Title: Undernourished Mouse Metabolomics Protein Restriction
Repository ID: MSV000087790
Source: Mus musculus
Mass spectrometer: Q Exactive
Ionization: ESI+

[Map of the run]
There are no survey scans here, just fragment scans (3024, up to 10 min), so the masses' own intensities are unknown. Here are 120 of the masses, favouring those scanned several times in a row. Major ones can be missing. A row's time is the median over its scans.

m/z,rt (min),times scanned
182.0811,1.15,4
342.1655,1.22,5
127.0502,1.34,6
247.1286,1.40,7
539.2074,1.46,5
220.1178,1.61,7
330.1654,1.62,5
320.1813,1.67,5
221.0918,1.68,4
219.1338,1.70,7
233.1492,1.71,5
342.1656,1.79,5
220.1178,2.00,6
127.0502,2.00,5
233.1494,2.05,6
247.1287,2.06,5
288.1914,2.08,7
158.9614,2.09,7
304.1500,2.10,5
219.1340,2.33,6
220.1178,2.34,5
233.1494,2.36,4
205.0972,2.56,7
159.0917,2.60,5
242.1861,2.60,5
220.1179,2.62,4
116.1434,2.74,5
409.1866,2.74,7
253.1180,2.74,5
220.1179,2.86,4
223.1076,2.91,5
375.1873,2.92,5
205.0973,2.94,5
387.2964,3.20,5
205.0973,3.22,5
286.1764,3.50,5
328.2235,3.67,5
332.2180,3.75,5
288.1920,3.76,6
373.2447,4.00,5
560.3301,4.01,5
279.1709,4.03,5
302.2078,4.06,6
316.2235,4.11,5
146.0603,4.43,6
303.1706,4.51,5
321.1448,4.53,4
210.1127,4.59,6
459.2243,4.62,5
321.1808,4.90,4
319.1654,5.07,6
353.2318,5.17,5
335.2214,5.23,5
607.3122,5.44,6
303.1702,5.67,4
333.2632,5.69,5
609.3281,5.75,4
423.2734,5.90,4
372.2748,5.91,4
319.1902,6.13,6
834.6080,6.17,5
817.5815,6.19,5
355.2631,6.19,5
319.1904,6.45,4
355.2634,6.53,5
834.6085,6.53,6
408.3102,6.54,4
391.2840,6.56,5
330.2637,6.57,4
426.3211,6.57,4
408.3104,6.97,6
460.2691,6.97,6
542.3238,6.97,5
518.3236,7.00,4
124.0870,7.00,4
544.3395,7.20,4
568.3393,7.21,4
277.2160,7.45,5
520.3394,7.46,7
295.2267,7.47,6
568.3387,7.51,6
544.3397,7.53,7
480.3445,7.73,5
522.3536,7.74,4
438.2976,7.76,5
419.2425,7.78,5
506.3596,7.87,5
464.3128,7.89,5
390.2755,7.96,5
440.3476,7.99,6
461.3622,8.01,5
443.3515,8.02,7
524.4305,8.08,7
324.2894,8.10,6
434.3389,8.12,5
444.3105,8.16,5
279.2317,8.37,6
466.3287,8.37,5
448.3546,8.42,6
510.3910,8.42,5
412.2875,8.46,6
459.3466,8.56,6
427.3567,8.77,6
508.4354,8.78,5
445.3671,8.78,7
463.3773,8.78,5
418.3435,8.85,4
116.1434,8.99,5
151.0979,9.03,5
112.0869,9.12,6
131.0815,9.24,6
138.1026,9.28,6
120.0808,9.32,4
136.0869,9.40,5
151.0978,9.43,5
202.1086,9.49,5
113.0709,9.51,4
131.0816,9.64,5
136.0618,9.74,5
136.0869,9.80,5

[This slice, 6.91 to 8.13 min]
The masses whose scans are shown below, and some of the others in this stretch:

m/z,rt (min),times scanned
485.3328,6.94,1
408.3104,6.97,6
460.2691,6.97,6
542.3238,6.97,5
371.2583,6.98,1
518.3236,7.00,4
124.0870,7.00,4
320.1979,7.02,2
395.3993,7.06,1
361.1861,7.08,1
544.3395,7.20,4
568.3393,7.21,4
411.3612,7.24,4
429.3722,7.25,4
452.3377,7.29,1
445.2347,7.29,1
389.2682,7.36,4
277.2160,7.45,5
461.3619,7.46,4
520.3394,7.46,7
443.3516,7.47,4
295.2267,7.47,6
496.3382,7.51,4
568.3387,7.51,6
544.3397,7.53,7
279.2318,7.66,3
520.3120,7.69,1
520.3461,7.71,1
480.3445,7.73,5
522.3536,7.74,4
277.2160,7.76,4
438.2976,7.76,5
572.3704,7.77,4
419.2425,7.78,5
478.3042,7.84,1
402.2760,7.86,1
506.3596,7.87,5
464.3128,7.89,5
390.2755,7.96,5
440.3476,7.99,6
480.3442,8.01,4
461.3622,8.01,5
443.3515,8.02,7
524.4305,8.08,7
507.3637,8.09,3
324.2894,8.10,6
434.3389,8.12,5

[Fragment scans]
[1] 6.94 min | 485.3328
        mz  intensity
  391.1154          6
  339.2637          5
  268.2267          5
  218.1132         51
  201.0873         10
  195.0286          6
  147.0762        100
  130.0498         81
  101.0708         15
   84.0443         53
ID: Ion C24H45N4O6+, likely [M+H]+ of C24H44N4O6; structure open. A better scan would help confirm this. Confidence 0.84.
Assigned peaks:
84.0443 C4H6NO+
101.0708 C4H9N2O+
130.0498 C5H8NO3+
147.0762 C5H11N2O3+
195.0286 C9H7O5+
201.0873 C8H13N2O4+
218.1132 C8H16N3O4+
268.2267 C16H30NO2+
339.2637 C19H35N2O3+ loss of C5H10N2O3
Candidates for C24H44N4O6 [M+H]+, with the chance of each:
CCCCCCCCCCCCCC(=O)NCC(=O)NC(C)C(=O)NC(CCC(N)=O)C(=O)O 38%
none of these 62%

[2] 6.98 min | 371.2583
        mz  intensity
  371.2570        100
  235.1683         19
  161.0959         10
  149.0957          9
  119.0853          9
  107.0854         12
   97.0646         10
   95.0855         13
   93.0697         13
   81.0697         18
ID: Likely 3-oxochola-4,6-dien-24-oate, CC(CCC(=O)O)C1CCC2C3C=CC4=CC(=O)CCC4(C)C3CCC12C (C24H34O3, [M+H]+). Confidence 0.85.
Assigned peaks:
81.0697 C6H9+
93.0697 C7H9+
95.0855 C7H11+
97.0646 C6H9O+
107.0854 C8H11+
119.0853 C9H11+
149.0957 C10H13O+
161.0959 C11H13O+
235.1683 C15H23O2+ loss of C9H12O
371.2570 C24H35O3+ (precursor)
Candidates for C24H34O3 [M+H]+, with the chance of each:
3-oxochola-4,6-dien-24-oate, CC(CCC(=O)O)C1CCC2C3C=CC4=CC(=O)CCC4(C)C3CCC12C 85%
none of these 15%

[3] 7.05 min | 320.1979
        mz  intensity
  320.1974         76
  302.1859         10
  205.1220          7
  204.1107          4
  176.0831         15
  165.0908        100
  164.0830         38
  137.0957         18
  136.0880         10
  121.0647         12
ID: Tentative formulas, best first: C15H31NO4P+ 0.86; C17H26N3O3+ 0.08. The first would be C15H30NO4P as [M+H]+. If C15H31NO4P+: peaks explained: 137.0957 C9H13O+, 121.0647 C8H9O+.

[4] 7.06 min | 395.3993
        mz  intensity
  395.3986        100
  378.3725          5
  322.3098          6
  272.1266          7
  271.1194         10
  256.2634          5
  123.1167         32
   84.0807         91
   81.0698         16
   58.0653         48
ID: Likely N-(2,2,6,6-tetramethylpiperidin-4-yl)hexadecanamide, CCCCCCCCCCCCCCCC(=O)NC1CC(C)(C)NC(C)(C)C1 or a close isomer (C25H50N2O, [M+H]+). Confidence 0.70. Likely class: Fatty Acyls.
Assigned peaks:
58.0653 C3H8N+
81.0698 C6H9+
84.0807 C5H10N+
123.1167 C9H15+
256.2634 C16H34NO+ loss of C9H17N
322.3098 C21H40NO+ loss of C4H11N
378.3725 C25H48NO+ loss of NH3
395.3986 C25H51N2O+ (precursor)

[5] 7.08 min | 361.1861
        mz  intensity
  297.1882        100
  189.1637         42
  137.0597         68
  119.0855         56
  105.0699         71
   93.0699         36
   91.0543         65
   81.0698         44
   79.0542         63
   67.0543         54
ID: By mass alone: 137.0597 C8H9O2+, 119.0855 C9H11+, 105.0699 C8H9+, 93.0699 C7H9+, 91.0543 C7H7+, 81.0698 C6H9+, 79.0542 C6H7+, 67.0543 C5H7+. Tentative formulas, best first: C18H33O3S2+ 0.41.

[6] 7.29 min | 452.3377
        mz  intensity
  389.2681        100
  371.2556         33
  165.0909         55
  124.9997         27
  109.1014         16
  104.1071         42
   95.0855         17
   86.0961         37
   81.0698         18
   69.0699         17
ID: By mass alone: 109.1014 C8H13+, 104.1071 C5H14NO+, 95.0855 C7H11+, 86.0961 C5H12N+, 81.0698 C6H9+, 69.0699 C5H9+. Tentative formulas, best first: C26H46NO5+ 0.48.

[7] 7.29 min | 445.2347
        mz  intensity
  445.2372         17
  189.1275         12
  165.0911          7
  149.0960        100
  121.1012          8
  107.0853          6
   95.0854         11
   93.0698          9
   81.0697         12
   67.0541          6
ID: Best ion formula, uncertain: C22H38O7P+. The call may need more than this one scan. Confidence 0.67.
Assigned peaks:
67.0541 C5H7+
81.0697 C6H9+
93.0698 C7H9+
95.0854 C7H11+
107.0853 C8H11+
121.1012 C9H13+
149.0960 C10H13O+
165.0911 C10H13O2+
189.1275 C13H17O+
445.2372 C22H38O7P+ (precursor)

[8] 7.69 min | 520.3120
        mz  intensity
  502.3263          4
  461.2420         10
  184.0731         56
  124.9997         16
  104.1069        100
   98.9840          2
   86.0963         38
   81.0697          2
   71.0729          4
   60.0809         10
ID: By mass alone: 104.1069 C5H14NO+, 86.0963 C5H12N+, 60.0809 C3H10N+.

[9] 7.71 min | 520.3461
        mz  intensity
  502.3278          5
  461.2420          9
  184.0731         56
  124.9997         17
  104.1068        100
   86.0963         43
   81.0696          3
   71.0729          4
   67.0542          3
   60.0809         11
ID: By mass alone: 104.1068 C5H14NO+, 86.0963 C5H12N+, 60.0809 C3H10N+.

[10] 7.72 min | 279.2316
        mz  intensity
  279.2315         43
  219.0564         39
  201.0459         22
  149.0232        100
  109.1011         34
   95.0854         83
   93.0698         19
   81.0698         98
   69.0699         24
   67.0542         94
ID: The ion is C18H31O2+. Confidence 1.00.
Assigned peaks:
67.0542 C5H7+
69.0699 C5H9+
81.0698 C6H9+ loss of C12H22O2
93.0698 C7H9+ loss of C11H22O2
95.0854 C7H11+ loss of C11H20O2
109.1011 C8H13+ loss of C10H18O2
279.2315 C18H31O2+ (precursor)

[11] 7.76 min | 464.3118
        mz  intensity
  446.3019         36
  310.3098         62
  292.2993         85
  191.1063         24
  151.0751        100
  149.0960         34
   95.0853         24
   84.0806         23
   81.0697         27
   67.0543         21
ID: Mass differences fit H2O to 446.3019. Tentative formulas, best first: C25H42N3O5+ 0.61; C23H47NO6P+ 0.37. The first would be C25H41N3O5 as [M+H]+. If C25H42N3O5+: peaks explained: 446.3019 C25H40N3O4+, 292.2993 C20H38N+, 191.1063 C12H15O2+, 151.0751 C9H11O2+, 149.0960 C10H13O+, 95.0853 C7H11+, 84.0806 C5H10N+, 81.0697 C6H9+, 67.0543 C5H7+.

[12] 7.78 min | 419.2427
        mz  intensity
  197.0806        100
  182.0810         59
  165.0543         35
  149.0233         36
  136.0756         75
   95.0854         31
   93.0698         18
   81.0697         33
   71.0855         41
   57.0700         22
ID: Best ion formula, uncertain: C24H35O6+. Confidence 0.55.
Assigned peaks:
57.0700 C4H9+
71.0855 C5H11+
81.0697 C6H9+
93.0698 C7H9+
95.0854 C7H11+
149.0233 C8H5O3+
165.0543 C9H9O3+
197.0806 C10H13O4+

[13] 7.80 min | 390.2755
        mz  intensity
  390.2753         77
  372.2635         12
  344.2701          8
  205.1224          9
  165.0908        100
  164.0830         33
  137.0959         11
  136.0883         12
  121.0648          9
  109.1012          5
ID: Tentative formulas, best first: C22H36N3O3+ 0.88. The first would be C22H35N3O3 as [M+H]+. If C22H36N3O3+: assigned ions: 372.2635 C22H34N3O2+, 344.2701 C21H34N3O+, 205.1224 C13H17O2+, 165.0908 C10H13O2+, 137.0959 C9H13O+, 121.0648 C8H9O+, 109.1012 C8H13+.

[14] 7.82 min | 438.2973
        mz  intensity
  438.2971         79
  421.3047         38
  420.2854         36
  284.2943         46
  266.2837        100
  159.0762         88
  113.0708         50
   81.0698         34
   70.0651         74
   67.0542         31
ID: Probably LPE O-16:1, C21H44NO6P, as [M+H]+. A better scan would help confirm this. Confidence 0.78.
Assigned peaks:
67.0542 C5H7+
70.0651 C4H8N+
81.0698 C6H9+
266.2837 C18H36N+ loss of C3H9O6P
284.2943 C18H38NO+ loss of C3H7O5P
420.2854 C21H43NO5P+ loss of H2O
438.2971 C21H45NO6P+ (precursor)

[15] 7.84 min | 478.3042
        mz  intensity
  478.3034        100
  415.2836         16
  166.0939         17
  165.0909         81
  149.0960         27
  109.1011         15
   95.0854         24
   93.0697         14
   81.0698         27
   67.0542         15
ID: Ion C24H45KN3O4+, likely [M+K]+ of C24H45N3O4; structure open. Confidence 0.86. Likely class: Carboxylic acids and derivatives. This ion alone may not settle the call.
Assigned peaks:
67.0542 C5H7+
81.0698 C6H9+
93.0697 C7H9+
95.0854 C7H11+
109.1011 C8H13+
149.0960 C10H13O+
165.0909 C10H13O2+
478.3034 C24H45KN3O4+ (precursor)

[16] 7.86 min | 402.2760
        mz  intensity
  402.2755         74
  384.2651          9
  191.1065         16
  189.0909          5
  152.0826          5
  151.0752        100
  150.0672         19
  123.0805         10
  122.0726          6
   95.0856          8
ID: Tentative formulas, best first: C21H41NO4P+ 0.58; C23H36N3O3+ 0.17. The first would be C21H40NO4P as [M+H]+. If C21H41NO4P+: assigned product ions: 384.2651 C21H39NO3P+, 123.0805 C8H11O+, 95.0856 C7H11+.

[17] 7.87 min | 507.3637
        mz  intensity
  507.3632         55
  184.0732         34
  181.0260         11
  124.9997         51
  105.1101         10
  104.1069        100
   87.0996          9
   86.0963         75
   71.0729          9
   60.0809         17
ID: Probably LPC O-18:2, C26H52NO6P, as [M+H]+. The selected precursor is its M+1 isotope peak. Confidence 0.81.

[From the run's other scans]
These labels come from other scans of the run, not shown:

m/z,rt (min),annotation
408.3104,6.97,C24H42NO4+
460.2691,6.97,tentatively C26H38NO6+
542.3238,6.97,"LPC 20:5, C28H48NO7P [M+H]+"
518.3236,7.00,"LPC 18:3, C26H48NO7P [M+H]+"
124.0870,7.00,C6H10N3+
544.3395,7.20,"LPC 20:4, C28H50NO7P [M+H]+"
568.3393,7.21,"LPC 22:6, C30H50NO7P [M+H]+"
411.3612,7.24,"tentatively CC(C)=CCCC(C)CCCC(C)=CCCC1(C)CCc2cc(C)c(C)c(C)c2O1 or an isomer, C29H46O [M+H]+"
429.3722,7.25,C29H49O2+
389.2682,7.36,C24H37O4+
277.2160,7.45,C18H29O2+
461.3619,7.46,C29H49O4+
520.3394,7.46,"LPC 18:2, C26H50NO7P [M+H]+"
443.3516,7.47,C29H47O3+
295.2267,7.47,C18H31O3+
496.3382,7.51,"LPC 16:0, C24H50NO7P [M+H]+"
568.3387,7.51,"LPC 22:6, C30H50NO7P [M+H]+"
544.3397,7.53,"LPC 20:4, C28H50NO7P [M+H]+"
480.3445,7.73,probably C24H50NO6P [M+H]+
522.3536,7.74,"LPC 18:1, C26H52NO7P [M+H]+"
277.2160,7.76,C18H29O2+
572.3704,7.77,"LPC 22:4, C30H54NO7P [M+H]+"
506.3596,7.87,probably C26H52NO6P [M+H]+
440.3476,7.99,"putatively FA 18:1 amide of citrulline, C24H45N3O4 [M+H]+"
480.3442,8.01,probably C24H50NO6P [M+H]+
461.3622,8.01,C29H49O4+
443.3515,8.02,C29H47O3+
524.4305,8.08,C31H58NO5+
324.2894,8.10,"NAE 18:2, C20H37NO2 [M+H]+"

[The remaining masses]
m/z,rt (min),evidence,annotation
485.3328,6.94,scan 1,probably C24H44N4O6 [M+H]+
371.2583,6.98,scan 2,"likely 3-oxochola-4,6-dien-24-oate, C24H34O3 [M+H]+"
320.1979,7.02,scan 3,unknown
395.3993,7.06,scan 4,"likely N-(2,2,6,6-tetramethylpiperidin-4-yl)hexadecanamide or an isomer, C25H50N2O [M+H]+, usually a lab contaminant"
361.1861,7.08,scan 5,unknown
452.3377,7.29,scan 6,unknown
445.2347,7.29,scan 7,tentatively C22H38O7P+
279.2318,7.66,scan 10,C18H31O2+
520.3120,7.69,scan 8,unknown
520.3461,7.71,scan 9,unknown
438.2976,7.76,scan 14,"likely LPE O-16:1, C21H44NO6P [M+H]+"
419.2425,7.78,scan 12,tentatively C24H35O6+
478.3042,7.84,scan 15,probably C24H45N3O4 [M+K]+
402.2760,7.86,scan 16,unknown
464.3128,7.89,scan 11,unknown
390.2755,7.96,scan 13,unknown
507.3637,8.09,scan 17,perhaps an isotope peak of C26H53NO6P+
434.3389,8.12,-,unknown